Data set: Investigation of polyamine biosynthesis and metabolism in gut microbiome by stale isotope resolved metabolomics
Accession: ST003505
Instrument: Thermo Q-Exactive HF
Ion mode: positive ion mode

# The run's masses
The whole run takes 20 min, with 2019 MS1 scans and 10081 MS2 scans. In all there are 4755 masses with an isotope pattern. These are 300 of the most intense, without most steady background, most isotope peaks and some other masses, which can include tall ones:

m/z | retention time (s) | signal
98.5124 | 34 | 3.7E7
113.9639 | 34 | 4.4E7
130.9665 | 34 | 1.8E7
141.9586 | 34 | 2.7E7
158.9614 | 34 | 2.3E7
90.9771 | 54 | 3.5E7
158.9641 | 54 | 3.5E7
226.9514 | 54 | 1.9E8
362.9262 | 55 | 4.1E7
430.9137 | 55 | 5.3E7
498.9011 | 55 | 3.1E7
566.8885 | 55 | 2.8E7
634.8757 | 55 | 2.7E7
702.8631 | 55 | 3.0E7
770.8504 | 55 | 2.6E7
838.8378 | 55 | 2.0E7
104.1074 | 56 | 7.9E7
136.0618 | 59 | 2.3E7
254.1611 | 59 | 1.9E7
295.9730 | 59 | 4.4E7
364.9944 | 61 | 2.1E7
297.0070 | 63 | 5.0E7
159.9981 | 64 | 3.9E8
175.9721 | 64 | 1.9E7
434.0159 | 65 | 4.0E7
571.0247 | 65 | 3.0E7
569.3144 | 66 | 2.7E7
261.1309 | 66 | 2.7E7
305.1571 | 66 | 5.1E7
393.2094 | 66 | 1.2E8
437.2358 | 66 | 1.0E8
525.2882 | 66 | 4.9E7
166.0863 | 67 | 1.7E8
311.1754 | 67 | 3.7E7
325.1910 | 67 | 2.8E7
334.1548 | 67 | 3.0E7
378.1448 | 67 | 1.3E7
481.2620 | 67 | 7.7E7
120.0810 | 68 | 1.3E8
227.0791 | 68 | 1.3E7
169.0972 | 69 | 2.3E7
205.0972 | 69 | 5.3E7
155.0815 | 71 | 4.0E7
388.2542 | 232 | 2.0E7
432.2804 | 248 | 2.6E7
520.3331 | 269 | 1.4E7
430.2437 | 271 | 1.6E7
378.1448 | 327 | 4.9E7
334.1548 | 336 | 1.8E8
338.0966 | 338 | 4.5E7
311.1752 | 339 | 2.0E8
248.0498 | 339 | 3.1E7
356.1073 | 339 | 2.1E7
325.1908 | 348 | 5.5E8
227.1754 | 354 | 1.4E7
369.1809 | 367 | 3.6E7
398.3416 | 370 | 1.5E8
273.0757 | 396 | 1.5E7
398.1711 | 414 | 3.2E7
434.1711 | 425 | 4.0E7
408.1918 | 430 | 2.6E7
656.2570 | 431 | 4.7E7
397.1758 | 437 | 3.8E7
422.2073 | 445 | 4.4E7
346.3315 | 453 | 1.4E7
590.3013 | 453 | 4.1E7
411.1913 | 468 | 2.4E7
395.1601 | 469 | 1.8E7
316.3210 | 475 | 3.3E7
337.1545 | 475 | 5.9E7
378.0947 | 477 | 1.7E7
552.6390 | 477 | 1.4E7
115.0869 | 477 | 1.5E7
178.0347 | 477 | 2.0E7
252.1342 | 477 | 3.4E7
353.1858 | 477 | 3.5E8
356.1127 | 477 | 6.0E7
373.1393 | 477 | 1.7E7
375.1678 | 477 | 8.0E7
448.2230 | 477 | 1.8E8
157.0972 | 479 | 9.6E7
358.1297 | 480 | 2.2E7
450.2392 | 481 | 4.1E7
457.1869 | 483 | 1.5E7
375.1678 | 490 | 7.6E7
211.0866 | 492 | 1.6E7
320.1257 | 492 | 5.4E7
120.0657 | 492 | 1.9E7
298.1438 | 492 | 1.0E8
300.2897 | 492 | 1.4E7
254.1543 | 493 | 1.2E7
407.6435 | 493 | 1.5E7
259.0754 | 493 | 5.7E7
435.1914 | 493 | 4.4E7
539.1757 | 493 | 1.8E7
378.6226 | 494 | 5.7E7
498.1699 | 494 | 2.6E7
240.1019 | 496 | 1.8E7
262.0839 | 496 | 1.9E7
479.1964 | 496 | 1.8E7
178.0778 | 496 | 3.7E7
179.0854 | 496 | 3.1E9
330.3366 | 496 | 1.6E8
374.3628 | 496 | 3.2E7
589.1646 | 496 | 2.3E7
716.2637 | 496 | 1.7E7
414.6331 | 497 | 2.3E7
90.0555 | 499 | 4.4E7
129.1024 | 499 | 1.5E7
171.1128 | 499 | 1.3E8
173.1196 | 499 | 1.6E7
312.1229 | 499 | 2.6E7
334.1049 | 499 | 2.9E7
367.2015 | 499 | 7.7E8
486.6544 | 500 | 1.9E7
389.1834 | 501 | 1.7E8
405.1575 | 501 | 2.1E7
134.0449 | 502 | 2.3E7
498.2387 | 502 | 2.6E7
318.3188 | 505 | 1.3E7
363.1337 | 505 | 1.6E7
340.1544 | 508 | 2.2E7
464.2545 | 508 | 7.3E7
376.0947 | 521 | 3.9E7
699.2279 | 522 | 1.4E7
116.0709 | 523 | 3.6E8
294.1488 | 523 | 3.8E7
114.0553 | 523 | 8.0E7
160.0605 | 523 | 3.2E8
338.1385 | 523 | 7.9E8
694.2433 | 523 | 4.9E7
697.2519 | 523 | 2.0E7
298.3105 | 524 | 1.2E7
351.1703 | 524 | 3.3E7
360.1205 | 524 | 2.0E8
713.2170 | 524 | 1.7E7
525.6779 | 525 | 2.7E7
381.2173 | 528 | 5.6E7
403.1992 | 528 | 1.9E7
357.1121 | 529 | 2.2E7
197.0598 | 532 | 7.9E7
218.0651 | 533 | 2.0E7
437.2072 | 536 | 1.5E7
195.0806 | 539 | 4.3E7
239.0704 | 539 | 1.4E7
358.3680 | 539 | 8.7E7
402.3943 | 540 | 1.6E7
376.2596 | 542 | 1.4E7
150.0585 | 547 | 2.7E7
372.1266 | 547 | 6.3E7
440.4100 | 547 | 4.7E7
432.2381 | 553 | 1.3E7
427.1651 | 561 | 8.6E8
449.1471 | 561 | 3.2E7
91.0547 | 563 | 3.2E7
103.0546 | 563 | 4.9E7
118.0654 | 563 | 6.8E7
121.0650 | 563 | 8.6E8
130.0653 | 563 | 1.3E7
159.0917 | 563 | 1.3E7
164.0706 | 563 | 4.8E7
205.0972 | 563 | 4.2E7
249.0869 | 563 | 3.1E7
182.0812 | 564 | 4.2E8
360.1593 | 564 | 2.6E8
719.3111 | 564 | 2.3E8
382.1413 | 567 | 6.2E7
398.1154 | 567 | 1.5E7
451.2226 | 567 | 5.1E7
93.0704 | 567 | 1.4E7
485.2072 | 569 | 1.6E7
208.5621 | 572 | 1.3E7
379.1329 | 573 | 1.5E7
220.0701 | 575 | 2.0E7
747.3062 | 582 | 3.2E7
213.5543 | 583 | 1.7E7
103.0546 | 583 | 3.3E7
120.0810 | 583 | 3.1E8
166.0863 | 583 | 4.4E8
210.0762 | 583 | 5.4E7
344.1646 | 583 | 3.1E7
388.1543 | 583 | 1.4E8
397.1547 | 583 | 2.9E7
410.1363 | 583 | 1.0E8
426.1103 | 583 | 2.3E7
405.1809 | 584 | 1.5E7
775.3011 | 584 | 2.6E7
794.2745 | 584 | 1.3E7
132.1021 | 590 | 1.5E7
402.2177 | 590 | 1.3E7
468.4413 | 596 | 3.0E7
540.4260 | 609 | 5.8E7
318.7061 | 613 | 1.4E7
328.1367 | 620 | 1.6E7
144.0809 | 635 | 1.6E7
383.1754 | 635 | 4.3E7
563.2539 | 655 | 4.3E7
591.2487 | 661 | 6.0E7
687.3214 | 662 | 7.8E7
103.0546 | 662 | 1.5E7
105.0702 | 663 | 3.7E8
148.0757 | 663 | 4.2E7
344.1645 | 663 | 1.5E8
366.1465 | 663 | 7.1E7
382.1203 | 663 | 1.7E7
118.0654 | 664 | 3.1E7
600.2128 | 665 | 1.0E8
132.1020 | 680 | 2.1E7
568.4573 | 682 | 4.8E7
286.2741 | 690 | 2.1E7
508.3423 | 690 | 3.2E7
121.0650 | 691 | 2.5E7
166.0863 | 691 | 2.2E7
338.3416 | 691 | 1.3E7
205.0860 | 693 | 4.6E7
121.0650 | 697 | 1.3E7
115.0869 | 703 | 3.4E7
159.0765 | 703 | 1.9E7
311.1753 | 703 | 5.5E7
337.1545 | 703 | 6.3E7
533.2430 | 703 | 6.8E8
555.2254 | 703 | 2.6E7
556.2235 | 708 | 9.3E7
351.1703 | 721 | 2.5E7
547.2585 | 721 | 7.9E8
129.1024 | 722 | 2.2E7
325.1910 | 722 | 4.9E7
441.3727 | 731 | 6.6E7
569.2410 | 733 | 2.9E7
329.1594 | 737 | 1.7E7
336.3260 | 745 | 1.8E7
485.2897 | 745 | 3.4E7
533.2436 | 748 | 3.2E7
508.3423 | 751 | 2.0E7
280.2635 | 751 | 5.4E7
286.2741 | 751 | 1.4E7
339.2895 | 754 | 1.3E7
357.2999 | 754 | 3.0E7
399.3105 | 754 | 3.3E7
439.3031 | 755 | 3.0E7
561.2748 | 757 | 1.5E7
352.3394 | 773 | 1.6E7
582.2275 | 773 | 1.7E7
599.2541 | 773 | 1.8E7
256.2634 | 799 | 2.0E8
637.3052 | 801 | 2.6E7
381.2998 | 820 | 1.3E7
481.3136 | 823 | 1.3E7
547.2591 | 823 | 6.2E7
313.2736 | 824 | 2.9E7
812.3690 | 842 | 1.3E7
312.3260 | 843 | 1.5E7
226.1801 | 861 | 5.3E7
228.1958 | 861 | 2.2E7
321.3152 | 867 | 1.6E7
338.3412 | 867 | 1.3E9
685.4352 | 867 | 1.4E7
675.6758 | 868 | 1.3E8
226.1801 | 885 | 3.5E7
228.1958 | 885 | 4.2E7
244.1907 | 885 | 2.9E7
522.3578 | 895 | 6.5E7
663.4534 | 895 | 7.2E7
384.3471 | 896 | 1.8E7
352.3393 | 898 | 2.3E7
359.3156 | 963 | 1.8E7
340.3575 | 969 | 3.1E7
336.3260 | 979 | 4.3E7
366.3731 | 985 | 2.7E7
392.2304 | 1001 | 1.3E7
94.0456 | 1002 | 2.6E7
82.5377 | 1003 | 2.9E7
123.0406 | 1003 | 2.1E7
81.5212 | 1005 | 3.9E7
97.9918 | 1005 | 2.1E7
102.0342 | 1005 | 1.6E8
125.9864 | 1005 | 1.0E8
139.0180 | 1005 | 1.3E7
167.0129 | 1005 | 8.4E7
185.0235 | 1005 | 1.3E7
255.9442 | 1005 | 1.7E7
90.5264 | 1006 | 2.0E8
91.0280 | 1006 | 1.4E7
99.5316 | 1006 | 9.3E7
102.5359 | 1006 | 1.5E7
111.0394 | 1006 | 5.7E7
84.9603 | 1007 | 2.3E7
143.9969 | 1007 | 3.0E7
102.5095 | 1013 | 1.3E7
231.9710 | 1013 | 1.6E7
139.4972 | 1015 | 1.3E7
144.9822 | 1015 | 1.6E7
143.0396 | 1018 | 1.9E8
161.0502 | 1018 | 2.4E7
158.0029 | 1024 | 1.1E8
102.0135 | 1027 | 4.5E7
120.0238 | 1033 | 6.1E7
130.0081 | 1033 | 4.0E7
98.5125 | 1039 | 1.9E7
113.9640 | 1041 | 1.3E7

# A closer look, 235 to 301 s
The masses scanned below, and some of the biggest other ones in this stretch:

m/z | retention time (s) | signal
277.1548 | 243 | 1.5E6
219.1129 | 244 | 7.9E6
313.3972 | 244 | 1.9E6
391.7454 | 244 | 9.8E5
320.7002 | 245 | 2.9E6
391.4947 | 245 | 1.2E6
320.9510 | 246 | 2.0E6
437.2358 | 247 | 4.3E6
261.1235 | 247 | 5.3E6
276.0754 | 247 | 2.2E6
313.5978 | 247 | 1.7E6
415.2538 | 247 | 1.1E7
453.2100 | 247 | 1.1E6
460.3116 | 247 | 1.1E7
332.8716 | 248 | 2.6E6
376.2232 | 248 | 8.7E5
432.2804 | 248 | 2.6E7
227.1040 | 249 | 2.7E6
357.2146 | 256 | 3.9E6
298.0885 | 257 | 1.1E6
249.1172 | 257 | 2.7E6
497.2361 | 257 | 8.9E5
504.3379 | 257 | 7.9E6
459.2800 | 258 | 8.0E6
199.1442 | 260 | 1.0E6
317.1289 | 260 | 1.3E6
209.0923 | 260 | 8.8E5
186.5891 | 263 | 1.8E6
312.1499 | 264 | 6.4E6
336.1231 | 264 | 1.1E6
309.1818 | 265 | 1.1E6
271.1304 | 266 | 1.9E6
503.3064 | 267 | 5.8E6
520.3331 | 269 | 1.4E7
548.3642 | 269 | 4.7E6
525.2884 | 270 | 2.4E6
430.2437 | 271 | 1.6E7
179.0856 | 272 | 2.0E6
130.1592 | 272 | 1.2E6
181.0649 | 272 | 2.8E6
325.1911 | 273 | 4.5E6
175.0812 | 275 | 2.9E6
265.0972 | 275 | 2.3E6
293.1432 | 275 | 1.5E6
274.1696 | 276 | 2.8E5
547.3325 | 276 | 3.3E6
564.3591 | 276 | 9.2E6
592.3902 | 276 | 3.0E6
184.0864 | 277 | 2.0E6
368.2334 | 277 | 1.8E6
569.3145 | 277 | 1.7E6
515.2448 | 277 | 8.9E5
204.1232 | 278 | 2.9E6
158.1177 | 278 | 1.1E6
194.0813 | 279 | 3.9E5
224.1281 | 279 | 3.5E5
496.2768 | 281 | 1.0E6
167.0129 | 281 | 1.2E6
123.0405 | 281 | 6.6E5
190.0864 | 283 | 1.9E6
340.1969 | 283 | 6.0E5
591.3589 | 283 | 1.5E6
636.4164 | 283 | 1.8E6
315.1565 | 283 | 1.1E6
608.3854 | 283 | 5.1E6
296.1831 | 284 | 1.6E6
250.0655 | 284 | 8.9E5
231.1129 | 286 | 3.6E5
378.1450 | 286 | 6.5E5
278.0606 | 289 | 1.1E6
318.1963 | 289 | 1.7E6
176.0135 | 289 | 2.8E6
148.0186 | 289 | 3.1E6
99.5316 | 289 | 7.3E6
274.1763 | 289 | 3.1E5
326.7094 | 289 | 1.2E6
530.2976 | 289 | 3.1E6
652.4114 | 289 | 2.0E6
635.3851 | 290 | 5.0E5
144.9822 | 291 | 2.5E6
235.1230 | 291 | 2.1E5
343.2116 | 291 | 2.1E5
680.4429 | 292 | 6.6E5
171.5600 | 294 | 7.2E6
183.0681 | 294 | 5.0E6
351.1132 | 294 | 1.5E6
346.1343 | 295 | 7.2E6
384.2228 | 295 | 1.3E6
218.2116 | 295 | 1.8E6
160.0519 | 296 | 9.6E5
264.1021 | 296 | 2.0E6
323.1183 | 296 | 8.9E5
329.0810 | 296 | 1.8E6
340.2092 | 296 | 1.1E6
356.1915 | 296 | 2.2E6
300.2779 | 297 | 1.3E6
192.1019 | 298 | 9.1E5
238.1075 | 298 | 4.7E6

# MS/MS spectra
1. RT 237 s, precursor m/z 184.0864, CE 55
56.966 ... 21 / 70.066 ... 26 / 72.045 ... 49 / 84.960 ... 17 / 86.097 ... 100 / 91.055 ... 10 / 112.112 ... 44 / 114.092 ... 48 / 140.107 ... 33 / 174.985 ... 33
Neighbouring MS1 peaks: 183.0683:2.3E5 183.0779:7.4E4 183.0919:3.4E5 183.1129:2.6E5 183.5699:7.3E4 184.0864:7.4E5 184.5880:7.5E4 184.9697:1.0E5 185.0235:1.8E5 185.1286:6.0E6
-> By mass alone: 114.092 C6H12NO+, 91.055 C7H7+.

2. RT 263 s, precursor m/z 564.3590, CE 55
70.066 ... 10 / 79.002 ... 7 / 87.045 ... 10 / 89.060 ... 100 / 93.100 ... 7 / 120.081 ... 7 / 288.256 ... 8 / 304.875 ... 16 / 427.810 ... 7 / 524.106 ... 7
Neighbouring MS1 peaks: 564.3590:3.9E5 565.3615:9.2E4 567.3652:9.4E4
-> [M+NH4]+ of C24H50O13; best candidate, uncertain: dodecaethylene glycol, OCCOCCOCCOCCOCCOCCOCCOCCOCCOCCOCCOCCO. Class: Organooxygen compounds.
Structure candidates for C24H50O13 [M+NH4]+, most likely first:
dodecaethylene glycol, OCCOCCOCCOCCOCCOCCOCCOCCOCCOCCOCCOCCO 59%
not listed 41%
Assigned peaks:
87.045: C4H7O2+
89.060: C4H9O2+

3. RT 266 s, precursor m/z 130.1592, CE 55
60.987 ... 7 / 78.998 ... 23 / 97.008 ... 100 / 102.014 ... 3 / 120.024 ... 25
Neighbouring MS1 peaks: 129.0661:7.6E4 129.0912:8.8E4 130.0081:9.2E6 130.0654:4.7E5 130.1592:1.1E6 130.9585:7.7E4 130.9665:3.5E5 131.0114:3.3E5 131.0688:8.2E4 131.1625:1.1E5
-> Best ion formula, uncertain: C8H20N+. Some main peaks are unassigned, so the spectrum may be mixed. The spectrum may be mixed.

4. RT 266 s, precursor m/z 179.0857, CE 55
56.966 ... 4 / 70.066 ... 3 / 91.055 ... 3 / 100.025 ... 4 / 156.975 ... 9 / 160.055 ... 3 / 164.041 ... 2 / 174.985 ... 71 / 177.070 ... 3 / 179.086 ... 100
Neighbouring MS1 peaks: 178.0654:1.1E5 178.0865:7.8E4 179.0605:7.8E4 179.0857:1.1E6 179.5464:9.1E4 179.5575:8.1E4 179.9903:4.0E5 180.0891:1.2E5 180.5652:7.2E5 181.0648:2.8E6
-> Best ion formula, uncertain: C14H11+. May be an in-source fragment.

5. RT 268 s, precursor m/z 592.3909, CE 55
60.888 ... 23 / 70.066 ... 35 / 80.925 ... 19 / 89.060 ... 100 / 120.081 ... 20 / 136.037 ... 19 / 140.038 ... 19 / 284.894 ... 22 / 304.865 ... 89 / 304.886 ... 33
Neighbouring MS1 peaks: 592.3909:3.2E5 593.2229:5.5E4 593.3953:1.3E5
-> By mass alone: 120.081 C8H10N+, 89.060 C4H9O2+, 70.066 C4H8N+. Often a marker: 120.081 (phenylalanine immonium), 89.060 (polyethylene glycol unit), 70.066 (proline immonium); isomers are possible.

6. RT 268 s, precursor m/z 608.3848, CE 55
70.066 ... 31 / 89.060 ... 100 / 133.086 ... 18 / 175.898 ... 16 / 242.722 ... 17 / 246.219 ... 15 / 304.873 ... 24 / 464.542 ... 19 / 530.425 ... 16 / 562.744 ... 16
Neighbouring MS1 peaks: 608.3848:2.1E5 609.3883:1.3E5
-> Best ion formula, uncertain: C26H58NO14+.
Assigned peaks:
89.060: C4H9O2+
133.086: C6H13O3+

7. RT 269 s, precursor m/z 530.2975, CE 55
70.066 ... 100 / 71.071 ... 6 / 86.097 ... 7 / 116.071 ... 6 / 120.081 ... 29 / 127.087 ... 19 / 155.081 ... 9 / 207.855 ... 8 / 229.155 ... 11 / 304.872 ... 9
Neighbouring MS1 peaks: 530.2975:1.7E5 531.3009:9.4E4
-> Ion C27H40N5O6+, likely [M+H]+ of C27H39N5O6; structure open.
Structure candidates for C27H39N5O6 [M+H]+, most likely first:
CC(C)CC(NC(=O)C1CCCN1C(=O)C(Cc1ccccc1)NC(=O)C1CCCN1C(=O)CN)C(=O)O 26%
CCC(C)C(NC(=O)C1CCCN1C(=O)C(Cc1ccccc1)NC(=O)C1CCCN1C(=O)CN)C(=O)O 21%
not listed 53%
Assigned peaks:
70.066: C4H8N+
86.097: C5H12N+
116.071: C5H10NO2+
120.081: C8H10N+
127.087: C6H11N2O+
155.081: C7H11N2O2+
229.155: C11H21N2O3+

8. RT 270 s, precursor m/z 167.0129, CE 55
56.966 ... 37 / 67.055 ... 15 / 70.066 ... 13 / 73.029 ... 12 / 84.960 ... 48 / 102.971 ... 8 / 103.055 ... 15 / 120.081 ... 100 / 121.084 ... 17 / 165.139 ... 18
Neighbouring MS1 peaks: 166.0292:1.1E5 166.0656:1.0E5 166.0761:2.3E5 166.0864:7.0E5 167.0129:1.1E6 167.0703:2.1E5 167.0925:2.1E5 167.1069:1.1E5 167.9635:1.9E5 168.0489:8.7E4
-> No annotation.

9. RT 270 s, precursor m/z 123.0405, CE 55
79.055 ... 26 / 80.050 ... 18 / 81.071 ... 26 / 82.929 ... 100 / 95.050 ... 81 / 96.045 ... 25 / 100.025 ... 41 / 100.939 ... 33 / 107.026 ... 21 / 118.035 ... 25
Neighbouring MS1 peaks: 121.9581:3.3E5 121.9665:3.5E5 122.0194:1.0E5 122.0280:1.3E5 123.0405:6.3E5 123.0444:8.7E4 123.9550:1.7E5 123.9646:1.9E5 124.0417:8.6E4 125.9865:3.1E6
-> No confident match or formula.

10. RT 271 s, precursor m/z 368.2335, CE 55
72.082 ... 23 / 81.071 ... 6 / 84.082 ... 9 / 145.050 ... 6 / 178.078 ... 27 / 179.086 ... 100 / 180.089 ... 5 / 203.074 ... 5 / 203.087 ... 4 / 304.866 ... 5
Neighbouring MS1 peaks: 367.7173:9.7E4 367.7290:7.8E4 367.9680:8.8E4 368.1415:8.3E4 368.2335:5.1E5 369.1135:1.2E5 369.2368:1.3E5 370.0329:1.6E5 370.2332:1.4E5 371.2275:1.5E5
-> Best ion formula, uncertain: C22H30N3O2+.
Structure candidates for C22H29N3O2 [M+H]+, most likely first:
NCCCCN(CCCN)C(=O)OCC1c2ccccc2-c2ccccc21 10%
NCCCNCCCCNC(=O)OCC1c2ccccc2-c2ccccc21 (in silico) 9%
NCCCCNCCCNC(=O)OCC1c2ccccc2-c2ccccc21 (in silico) 4%
not listed 77%
Assigned peaks:
72.082: C4H10N+
81.071: C6H9+
84.082: C5H10N+
178.078: C14H10+•
179.086: C14H11+

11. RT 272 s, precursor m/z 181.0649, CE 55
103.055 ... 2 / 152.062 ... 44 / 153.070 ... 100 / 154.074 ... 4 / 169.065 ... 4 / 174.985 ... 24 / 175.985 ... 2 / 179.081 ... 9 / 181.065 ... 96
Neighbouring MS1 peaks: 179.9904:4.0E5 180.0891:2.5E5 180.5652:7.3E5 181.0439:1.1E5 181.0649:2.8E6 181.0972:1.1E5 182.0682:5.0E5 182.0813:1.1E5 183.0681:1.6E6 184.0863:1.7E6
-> Ion C13H9O+, likely [M+H]+ of C13H8O; structure open.
Structure candidates for C13H8O [M+H]+, most likely first:
Fluorenone, O=C1c2ccccc2-c2ccccc21 43%
Phenalen-1-one, O=C1C=Cc2cccc3cccc1c23 6%
not listed 51%
Assigned peaks:
152.062: C12H8+•
153.070: C12H9+ loss of CO
181.065: C13H9O+ (precursor)

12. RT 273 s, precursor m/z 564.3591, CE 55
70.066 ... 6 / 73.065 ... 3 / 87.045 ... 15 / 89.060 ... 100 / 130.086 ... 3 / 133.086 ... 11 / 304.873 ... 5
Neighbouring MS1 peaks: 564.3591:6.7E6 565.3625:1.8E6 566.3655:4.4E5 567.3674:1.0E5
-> C24H50O13, seen as [M+NH4]+; assigned to dodecaethylene glycol, OCCOCCOCCOCCOCCOCCOCCOCCOCCOCCOCCOCCO.
Structure candidates for C24H50O13 [M+NH4]+, most likely first:
dodecaethylene glycol, OCCOCCOCCOCCOCCOCCOCCOCCOCCOCCOCCOCCO 92%
not listed 8%
Assigned peaks:
87.045: C4H7O2+
89.060: C4H9O2+ from *CCOCCO
133.086: C6H13O3+ from *CCOCCOCCO

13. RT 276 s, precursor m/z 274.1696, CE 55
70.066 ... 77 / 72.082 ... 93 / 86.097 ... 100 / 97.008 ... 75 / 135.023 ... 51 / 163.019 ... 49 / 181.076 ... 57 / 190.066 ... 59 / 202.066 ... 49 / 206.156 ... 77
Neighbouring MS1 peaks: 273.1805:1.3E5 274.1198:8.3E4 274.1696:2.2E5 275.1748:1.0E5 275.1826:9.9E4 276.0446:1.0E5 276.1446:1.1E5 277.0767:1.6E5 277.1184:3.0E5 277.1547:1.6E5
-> By mass alone: 86.097 C5H12N+, 72.082 C4H10N+. Often a marker: 86.097 (leucine or isoleucine immonium); isomers are possible.

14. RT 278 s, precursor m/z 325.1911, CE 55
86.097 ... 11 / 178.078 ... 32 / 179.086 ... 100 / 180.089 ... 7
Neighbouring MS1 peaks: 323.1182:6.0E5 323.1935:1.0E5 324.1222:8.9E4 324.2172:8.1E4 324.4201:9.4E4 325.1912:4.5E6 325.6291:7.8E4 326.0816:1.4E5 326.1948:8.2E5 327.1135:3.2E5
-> Ion formula C20H25N2O2+; adduct and structure open.
Assigned peaks:
86.097: C5H12N+
178.078: C14H10+•
179.086: C14H11+

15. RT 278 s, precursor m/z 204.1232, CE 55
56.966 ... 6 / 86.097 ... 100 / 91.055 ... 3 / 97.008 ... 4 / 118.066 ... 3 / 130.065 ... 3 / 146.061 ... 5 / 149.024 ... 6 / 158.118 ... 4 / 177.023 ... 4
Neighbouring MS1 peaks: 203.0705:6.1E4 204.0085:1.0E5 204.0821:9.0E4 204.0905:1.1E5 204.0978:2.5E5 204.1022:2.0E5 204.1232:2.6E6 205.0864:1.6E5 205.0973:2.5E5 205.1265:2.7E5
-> Ion formula C9H18NO4+; adduct and structure open. Class: Carboxylic acids and derivatives.
Assigned peaks:
86.097: C5H12N+
158.118: C8H16NO2+ loss of CH2O2

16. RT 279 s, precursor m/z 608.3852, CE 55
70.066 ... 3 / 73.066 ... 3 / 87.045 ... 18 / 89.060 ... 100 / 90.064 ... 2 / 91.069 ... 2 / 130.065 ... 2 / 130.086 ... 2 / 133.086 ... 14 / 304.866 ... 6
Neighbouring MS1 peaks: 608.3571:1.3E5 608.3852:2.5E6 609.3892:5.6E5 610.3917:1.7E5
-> C26H54O14, seen as [M+NH4]+; assigned to HO-PEG13-OH, OCCOCCOCCOCCOCCOCCOCCOCCOCCOCCOCCOCCOCCO. Class: Organooxygen compounds.
Structure candidates for C26H54O14 [M+NH4]+, most likely first:
HO-PEG13-OH, OCCOCCOCCOCCOCCOCCOCCOCCOCCOCCOCCOCCOCCO 94%
not listed 6%
Assigned peaks:
87.045: C4H7O2+
89.060: C4H9O2+ from *CCOCCO
133.086: C6H13O3+ from *CCOCCOCCO

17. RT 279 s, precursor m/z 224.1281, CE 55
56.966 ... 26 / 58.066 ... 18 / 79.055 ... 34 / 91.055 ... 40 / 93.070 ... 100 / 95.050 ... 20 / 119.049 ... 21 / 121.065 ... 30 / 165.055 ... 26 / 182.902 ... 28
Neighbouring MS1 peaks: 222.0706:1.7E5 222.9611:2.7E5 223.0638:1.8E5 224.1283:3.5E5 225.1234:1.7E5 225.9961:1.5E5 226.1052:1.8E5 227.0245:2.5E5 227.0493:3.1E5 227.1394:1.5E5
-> Ion formula C12H18NO3+; adduct and structure open.
Assigned peaks:
79.055: C6H7+
91.055: C7H7+
93.070: C7H9+
95.050: C6H7O+
119.049: C8H7O+
121.065: C8H9O+
165.055: C9H9O3+ loss of C3H9N

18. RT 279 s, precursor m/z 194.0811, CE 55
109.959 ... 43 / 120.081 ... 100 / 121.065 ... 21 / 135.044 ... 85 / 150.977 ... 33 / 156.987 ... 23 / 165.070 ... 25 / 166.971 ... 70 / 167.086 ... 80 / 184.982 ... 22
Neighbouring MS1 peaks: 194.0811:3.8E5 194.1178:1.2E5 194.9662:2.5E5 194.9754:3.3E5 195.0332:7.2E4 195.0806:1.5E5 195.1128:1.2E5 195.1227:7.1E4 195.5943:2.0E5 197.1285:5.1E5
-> Ion formula C10H12NO3+; adduct and structure open. Some main peaks are unassigned, so the spectrum may be mixed.

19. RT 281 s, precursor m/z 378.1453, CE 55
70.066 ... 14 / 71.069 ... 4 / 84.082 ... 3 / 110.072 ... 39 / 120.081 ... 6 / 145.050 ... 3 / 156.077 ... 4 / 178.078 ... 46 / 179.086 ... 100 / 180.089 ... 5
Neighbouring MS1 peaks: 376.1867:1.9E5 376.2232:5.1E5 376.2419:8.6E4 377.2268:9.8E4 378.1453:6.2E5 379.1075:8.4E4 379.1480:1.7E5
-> Ion C21H20N3O4+, likely [M+H]+ of C21H19N3O4; structure open.
Structure candidates for C21H19N3O4 [M+H]+, most likely first:
O=C(NC(Cc1cnc[nH]1)C(=O)O)OCC1c2ccccc2-c2ccccc21 55%
NC(Cc1cnc[nH]1)(C(=O)O)C(=O)OCC1c2ccccc2-c2ccccc21 4%
O=C(NC(Cc1ccn[nH]1)C(=O)O)OCC1c2ccccc2-c2ccccc21 4%
O=C(NC(Cn1cccn1)C(=O)O)OCC1c2ccccc2-c2ccccc21 3%
not listed 34%
Assigned peaks:
70.066: C4H8N+
110.072: C5H8N3+
120.081: C8H10N+
178.078: C14H10+•
179.086: C14H11+

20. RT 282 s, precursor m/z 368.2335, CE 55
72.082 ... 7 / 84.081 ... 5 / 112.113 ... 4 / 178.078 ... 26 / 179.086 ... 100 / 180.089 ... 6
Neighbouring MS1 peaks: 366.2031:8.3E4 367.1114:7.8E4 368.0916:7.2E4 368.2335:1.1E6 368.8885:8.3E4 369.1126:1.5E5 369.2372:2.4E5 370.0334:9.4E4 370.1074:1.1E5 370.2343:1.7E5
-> Best ion formula, uncertain: C22H30N3O2+. Class: Fluorenes.
Structure candidates for C22H29N3O2 [M+H]+, most likely first:
NCCCCN(CCCN)C(=O)OCC1c2ccccc2-c2ccccc21 10%
NCCCNCCCCNC(=O)OCC1c2ccccc2-c2ccccc21 (in silico) 9%
NCCCCNCCCNC(=O)OCC1c2ccccc2-c2ccccc21 (in silico) 4%
not listed 77%
Assigned peaks:
72.082: C4H10N+
84.081: C5H10N+
178.078: C14H10+•
179.086: C14H11+

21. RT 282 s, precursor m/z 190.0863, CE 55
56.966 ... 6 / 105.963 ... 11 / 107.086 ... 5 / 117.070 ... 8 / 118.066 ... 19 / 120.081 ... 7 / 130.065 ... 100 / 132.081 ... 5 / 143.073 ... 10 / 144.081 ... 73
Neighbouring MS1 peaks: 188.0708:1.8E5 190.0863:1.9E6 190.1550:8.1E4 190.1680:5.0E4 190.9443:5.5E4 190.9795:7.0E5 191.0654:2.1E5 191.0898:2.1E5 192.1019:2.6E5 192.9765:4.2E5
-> Ion C11H12NO2+, likely [M+H]+ of C11H11NO2; structure open.
Structure candidates for C11H11NO2 [M+H]+, most likely first:
2-hydroxy-3-(1H-indol-3-yl)propanal, O=CC(O)Cc1c[nH]c2ccccc12 15%
not listed 85%
Assigned peaks:
107.086: C8H11+ loss of C3HNO2
117.070: C9H9+ loss of C2H3NO2
118.066: C8H8N+ loss of C3H4O2
120.081: C8H10N+ loss of C3H2O2
130.065: C9H8N+ loss of C2H4O2
132.081: C9H10N+ loss of C2H2O2
143.073: C10H9N+•
144.081: C10H10N+ loss of CH2O2

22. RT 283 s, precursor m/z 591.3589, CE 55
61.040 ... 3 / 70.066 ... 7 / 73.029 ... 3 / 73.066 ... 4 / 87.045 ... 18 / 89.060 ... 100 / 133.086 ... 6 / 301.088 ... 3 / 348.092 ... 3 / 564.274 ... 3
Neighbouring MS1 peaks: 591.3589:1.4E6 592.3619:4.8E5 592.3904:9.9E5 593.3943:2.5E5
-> Appears at about the same time as scan 16, and together they fit one molecule, C26H54O14, as [M+NH4]+ there and [M+H]+ here. C26H54O14, seen as [M+H]+; assigned to HO-PEG13-OH, OCCOCCOCCOCCOCCOCCOCCOCCOCCOCCOCCOCCOCCO. Class: Organooxygen compounds.
Structure candidates for C26H54O14 [M+H]+, most likely first:
HO-PEG13-OH, OCCOCCOCCOCCOCCOCCOCCOCCOCCOCCOCCOCCOCCO 90%
not listed 10%
Assigned peaks:
87.045: C4H7O2+
89.060: C4H9O2+ from *CCOCCO
133.086: C6H13O3+ from *CCOCCOCCO

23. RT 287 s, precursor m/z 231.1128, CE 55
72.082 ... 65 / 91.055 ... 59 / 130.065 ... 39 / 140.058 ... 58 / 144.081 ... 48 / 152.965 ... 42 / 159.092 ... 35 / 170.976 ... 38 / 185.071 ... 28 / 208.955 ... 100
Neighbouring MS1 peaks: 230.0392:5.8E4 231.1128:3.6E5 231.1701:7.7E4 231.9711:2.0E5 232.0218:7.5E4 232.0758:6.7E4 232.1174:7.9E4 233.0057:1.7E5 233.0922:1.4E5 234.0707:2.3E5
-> Ion formula C13H15N2O2+; adduct and structure open. This ion alone may not settle the call.
Assigned peaks:
72.082: C4H10N+
91.055: C7H7+
130.065: C9H8N+
140.058: C6H8N2O2+•
144.081: C10H10N+ loss of C3H5NO2
159.092: C10H11N2+ loss of C3H4O2
185.071: C11H9N2O+ loss of C2H6O

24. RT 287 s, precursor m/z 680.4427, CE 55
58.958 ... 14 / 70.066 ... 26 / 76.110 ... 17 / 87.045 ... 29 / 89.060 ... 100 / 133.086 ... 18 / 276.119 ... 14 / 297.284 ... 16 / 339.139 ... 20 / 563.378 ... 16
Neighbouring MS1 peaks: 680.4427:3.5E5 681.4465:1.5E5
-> By mass alone: 133.086 C6H13O3+, 89.060 C4H9O2+. Often a marker: 133.086 (polyethylene glycol unit), 89.060 (polyethylene glycol unit); isomers are possible.

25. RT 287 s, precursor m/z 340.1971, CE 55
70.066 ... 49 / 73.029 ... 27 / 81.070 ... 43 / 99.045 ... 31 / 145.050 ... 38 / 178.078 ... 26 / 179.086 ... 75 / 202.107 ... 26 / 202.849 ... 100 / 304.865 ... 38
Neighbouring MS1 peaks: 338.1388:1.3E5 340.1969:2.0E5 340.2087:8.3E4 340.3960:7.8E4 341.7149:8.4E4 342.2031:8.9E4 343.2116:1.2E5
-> By mass alone: 99.045 C5H7O2+, 81.070 C6H9+, 73.029 C3H5O2+, 70.066 C4H8N+. Often a marker: 70.066 (proline immonium); isomers are possible.

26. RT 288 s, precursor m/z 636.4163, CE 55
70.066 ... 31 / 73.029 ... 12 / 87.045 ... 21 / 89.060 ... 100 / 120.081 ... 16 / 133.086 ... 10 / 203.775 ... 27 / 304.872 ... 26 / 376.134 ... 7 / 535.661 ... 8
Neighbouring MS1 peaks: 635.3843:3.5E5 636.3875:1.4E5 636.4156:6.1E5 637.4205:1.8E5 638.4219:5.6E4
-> Best ion formula, uncertain: C28H62NO14+. This spectrum alone may not be enough to confirm it.
Assigned peaks:
73.029: C3H5O2+
87.045: C4H7O2+
89.060: C4H9O2+
133.086: C6H13O3+

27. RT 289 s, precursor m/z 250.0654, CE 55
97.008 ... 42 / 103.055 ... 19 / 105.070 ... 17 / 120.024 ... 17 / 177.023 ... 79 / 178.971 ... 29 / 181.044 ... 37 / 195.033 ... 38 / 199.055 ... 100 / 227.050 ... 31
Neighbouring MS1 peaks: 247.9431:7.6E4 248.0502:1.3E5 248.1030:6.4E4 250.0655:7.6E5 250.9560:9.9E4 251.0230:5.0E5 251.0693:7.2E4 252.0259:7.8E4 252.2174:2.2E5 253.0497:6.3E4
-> By mass alone: 105.070 C8H9+, 103.055 C8H7+.

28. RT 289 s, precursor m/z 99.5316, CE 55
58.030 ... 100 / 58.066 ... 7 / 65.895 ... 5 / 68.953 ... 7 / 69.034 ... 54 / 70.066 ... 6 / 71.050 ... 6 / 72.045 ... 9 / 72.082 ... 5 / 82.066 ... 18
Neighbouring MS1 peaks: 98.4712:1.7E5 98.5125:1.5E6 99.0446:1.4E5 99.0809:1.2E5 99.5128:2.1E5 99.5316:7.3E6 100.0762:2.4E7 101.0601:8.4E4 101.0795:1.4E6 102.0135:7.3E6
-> No annotation. The spectrum may be mixed.

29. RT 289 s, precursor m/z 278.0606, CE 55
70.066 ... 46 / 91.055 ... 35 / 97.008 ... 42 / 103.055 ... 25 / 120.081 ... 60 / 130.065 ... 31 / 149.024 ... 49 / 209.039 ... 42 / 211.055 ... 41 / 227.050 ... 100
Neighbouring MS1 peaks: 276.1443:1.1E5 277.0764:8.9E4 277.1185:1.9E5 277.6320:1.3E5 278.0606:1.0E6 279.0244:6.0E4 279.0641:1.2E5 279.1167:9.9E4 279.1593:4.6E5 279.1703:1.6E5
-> By mass alone: 130.065 C9H8N+, 120.081 C8H10N+, 103.055 C8H7+, 91.055 C7H7+. Often a marker: 130.065 (indole methylene), 120.081 (phenylalanine immonium), 91.055 (benzyl or tropylium); isomers are possible.

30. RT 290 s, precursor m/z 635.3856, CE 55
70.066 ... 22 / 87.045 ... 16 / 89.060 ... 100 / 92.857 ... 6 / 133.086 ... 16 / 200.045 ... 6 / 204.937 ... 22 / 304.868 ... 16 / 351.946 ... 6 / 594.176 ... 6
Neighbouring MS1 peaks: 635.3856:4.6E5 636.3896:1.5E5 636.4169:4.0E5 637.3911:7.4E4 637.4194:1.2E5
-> By mass alone: 133.086 C6H13O3+, 89.060 C4H9O2+, 87.045 C4H7O2+. Often a marker: 133.086 (polyethylene glycol unit), 89.060 (polyethylene glycol unit); isomers are possible.

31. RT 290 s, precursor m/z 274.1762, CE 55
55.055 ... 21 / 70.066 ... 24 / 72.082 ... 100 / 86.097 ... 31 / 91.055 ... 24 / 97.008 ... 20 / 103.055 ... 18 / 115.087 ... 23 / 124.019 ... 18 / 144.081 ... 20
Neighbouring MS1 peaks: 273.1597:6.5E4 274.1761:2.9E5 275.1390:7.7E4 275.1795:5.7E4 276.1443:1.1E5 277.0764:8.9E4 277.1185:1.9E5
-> By mass alone: 115.087 C5H11N2O+, 86.097 C5H12N+. Often a marker: 86.097 (leucine or isoleucine immonium); isomers are possible.

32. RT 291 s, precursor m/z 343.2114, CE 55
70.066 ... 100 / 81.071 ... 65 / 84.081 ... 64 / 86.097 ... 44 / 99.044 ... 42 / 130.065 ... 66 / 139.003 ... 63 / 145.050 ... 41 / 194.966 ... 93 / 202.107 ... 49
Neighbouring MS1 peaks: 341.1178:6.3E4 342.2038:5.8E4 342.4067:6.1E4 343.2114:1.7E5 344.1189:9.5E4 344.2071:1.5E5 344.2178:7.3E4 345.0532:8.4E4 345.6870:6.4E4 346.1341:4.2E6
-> By mass alone: 130.065 C9H8N+, 99.044 C5H7O2+, 86.097 C5H12N+, 84.081 C5H10N+, 81.071 C6H9+. Often a marker: 130.065 (indole methylene), 86.097 (leucine or isoleucine immonium), 84.081 (lysine or pipecolate immonium); isomers are possible.

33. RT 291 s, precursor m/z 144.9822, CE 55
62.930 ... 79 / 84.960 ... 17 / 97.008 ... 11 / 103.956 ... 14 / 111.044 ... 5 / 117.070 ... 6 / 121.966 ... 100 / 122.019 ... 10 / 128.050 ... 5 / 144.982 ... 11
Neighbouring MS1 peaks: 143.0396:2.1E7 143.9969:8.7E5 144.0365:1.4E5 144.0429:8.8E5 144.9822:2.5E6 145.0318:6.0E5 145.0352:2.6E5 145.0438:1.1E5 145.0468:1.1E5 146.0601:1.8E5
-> Likely inorganic or metal-containing ion.

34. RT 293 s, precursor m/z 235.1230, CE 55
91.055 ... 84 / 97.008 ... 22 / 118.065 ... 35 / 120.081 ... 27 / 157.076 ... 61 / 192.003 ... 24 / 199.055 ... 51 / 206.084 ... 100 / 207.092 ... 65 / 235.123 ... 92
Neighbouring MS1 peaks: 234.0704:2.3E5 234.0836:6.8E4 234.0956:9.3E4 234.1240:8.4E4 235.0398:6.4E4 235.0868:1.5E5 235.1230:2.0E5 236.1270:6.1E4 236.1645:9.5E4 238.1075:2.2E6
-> Best ion formula, uncertain: C16H15N2+. The spectrum may be mixed.
Assigned peaks:
91.055: C7H7+
118.065: C8H8N+
120.081: C8H10N+
157.076: C10H9N2+ loss of C6H6
206.084: C14H10N2+•
207.092: C14H11N2+ loss of C2H4
235.123: C16H15N2+ (precursor)

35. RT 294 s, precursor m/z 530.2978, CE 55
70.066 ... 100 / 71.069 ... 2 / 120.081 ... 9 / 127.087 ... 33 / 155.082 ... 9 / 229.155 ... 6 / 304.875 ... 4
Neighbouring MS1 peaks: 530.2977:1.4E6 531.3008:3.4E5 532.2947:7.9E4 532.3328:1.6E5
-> Ion C27H40N5O6+, likely [M+H]+ of C27H39N5O6; structure open. Class: Polypeptides.
Structure candidates for C27H39N5O6 [M+H]+, most likely first:
CC(C)CC(NC(=O)C1CCCN1C(=O)C(Cc1ccccc1)NC(=O)C1CCCN1C(=O)CN)C(=O)O 26%
CCC(C)C(NC(=O)C1CCCN1C(=O)C(Cc1ccccc1)NC(=O)C1CCCN1C(=O)CN)C(=O)O 21%
not listed 53%
Assigned peaks:
70.066: C4H8N+
120.081: C8H10N+
127.087: C6H11N2O+
155.082: C7H11N2O2+
229.155: C11H21N2O3+

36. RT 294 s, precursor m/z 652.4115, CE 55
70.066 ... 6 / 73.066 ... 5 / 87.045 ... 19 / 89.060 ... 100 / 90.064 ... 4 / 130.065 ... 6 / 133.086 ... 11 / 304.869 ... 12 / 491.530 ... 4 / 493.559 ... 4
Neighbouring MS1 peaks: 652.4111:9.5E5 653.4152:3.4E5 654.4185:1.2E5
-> Likely HO-PEG14-OH, OCCOCCOCCOCCOCCOCCOCCOCCOCCOCCOCCOCCOCCOCCO (C28H58O15, [M+NH4]+). Class: Organooxygen compounds.
Structure candidates for C28H58O15 [M+NH4]+, most likely first:
HO-PEG14-OH, OCCOCCOCCOCCOCCOCCOCCOCCOCCOCCOCCOCCOCCOCCO 79%
not listed 21%
Assigned peaks:
73.066: C4H9O+
87.045: C4H7O2+
89.060: C4H9O2+ from *CCOCCO
133.086: C6H13O3+ from *CCOCCOCCO

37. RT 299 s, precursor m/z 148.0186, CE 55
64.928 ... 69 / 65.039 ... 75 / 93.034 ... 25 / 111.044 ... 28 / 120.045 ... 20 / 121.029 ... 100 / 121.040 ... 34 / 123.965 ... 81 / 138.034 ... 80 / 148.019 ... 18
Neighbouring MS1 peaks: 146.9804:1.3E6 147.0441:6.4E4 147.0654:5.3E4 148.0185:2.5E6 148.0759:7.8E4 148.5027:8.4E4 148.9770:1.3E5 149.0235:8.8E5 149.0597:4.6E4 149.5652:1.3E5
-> No confident match or formula.

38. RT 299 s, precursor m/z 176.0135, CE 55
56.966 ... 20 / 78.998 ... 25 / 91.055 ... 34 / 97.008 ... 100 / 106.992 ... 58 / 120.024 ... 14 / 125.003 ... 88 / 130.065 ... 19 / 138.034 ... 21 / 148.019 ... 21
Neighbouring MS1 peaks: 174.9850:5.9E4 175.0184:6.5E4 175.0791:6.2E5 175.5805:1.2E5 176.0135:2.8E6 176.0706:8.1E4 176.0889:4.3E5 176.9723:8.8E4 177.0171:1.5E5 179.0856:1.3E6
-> Precursor loses CO to 148.019.

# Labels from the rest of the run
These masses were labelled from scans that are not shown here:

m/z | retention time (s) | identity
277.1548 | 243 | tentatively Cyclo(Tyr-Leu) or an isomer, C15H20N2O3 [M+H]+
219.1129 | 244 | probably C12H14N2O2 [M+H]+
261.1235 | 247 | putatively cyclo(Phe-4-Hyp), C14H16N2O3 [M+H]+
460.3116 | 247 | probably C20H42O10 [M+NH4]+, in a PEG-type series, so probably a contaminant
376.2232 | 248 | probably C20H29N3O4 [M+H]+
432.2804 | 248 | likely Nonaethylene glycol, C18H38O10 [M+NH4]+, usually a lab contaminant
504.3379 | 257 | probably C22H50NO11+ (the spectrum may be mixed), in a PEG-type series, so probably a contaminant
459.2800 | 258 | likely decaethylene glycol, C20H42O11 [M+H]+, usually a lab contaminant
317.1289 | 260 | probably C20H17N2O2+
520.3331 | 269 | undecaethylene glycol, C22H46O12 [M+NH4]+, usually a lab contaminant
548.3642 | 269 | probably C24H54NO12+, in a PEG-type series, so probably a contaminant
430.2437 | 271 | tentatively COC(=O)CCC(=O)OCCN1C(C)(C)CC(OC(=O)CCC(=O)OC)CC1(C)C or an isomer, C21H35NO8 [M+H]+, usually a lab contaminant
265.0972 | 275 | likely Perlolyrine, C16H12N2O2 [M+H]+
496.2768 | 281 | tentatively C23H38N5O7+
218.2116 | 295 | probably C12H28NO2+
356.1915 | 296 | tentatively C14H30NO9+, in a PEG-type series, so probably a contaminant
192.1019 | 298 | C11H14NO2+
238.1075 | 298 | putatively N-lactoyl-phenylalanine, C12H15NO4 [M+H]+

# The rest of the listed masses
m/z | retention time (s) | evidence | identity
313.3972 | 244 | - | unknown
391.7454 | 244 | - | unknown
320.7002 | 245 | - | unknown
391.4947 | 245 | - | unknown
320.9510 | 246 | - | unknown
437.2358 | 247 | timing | probably [M+Na]+ of the molecule that gives 432.2804 (likely Nonaethylene glycol), usually a lab contaminant
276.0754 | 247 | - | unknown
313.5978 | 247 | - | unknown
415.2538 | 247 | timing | probably [M+H]+ of the molecule that gives 432.2804 (likely Nonaethylene glycol), usually a lab contaminant
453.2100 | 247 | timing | probably [M+K]+ of the molecule that gives 432.2804 (likely Nonaethylene glycol), usually a lab contaminant
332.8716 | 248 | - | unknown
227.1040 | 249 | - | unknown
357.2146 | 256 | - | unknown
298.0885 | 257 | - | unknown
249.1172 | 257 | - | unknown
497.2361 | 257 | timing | probably [M+K]+ of the molecule that gives 459.2800 (likely decaethylene glycol), usually a lab contaminant
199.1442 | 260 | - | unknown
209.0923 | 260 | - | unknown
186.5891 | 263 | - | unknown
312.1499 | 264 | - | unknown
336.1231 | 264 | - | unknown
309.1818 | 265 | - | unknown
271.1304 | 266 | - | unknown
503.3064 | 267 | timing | probably [M+H]+ of the molecule that gives 520.3331 (undecaethylene glycol), usually a lab contaminant
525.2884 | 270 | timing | probably [M+Na]+ of the molecule that gives 520.3331 (undecaethylene glycol), usually a lab contaminant
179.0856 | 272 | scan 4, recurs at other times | tentatively C14H11+ (perhaps background, or a peak's tail)
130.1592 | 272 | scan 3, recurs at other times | tentatively C8H20N+ (the spectrum may be mixed) (perhaps background, or a peak's tail)
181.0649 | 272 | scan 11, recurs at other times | probably C13H8O [M+H]+ (perhaps background, or a peak's tail)
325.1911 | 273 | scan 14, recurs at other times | C20H25N2O2+ (perhaps background, or a peak's tail)
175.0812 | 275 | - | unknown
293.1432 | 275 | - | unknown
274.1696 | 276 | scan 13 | unknown
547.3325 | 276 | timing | probably [M+H]+ of the molecule that gives 564.3591 (dodecaethylene glycol), usually a lab contaminant
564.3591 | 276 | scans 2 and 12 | dodecaethylene glycol, C24H50O13 [M+NH4]+, usually a lab contaminant
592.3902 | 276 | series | likely a PEG-type polymer or detergent, one of a series 44.026 Da apart in neutral mass
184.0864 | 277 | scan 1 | unknown
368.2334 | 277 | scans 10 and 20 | tentatively C22H30N3O2+
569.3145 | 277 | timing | probably [M+Na]+ of the molecule that gives 564.3591 (dodecaethylene glycol), usually a lab contaminant
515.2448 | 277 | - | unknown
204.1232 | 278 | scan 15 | C9H18NO4+
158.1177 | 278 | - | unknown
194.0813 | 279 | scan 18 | probably C10H12NO3+ (the spectrum may be mixed)
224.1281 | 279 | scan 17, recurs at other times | C12H18NO3+ (perhaps background, or a peak's tail)
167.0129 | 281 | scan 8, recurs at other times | unknown (perhaps background, or a peak's tail)
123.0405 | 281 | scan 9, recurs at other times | unknown (perhaps background, or a peak's tail)
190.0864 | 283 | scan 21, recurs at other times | probably C11H11NO2 [M+H]+ (perhaps background, or a peak's tail)
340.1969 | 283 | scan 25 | unknown
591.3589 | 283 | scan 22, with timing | probably [M+H]+ of the molecule that gives 608.3854 (HO-PEG13-OH), usually a lab contaminant
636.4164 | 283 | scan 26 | tentatively C28H62NO14+
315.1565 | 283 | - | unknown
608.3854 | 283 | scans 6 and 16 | HO-PEG13-OH, C26H54O14 [M+NH4]+, usually a lab contaminant
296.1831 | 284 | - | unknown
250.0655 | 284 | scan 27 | unknown
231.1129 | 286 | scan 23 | probably C13H15N2O2+
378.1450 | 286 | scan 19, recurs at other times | probably C21H19N3O4 [M+H]+ (perhaps background, or a peak's tail)
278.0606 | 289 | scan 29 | unknown
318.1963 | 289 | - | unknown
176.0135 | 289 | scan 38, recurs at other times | unknown (perhaps background, or a peak's tail)
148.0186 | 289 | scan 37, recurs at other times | unknown (perhaps background, or a peak's tail)
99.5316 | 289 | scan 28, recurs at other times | unknown (perhaps background, or a peak's tail)
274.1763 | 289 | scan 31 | unknown
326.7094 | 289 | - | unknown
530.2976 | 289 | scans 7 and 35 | probably C27H39N5O6 [M+H]+
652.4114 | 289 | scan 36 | likely HO-PEG14-OH, C28H58O15 [M+NH4]+, usually a lab contaminant
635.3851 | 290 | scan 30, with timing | probably [M+H]+ of the molecule that gives 652.4114 (likely HO-PEG14-OH), usually a lab contaminant
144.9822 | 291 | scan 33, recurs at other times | probably an inorganic or metal-containing ion (perhaps background, or a peak's tail)
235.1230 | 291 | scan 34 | tentatively C16H15N2+ (the spectrum may be mixed)
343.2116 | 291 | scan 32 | unknown
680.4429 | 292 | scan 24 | unknown
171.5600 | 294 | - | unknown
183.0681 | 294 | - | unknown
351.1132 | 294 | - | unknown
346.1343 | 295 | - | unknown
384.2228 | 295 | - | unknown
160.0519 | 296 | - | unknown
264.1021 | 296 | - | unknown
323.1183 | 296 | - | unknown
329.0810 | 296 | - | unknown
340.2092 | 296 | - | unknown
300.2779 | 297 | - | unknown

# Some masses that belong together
- At 248 s, 4 masses probably come from one molecule, likely Nonaethylene glycol (C18H38O10), usually a lab contaminant: 432.2804 [M+NH4]+, 415.2538 [M+H]+, 437.2358 [M+Na]+ and 453.2100 [M+K]+.
- At 258 s, 2 masses probably come from one molecule, likely decaethylene glycol (C20H42O11), usually a lab contaminant: 459.2800 [M+H]+ and 497.2361 [M+K]+.
- At 269 s, 3 masses probably come from one molecule, undecaethylene glycol (C22H46O12), usually a lab contaminant: 520.3331 [M+NH4]+, 503.3064 [M+H]+ and 525.2884 [M+Na]+.
- At 276 s, 3 masses probably come from one molecule, dodecaethylene glycol (C24H50O13), usually a lab contaminant: 564.3591 [M+NH4]+, 547.3325 [M+H]+ and 569.3145 [M+Na]+.
- At 283 s, 2 masses probably come from one molecule, HO-PEG13-OH (C26H54O14), usually a lab contaminant: 608.3854 [M+NH4]+ and 591.3589 [M+H]+.
- At 289 s, 2 masses probably come from one molecule, likely HO-PEG14-OH (C28H58O15), usually a lab contaminant: 652.4114 [M+NH4]+ and 635.3851 [M+H]+.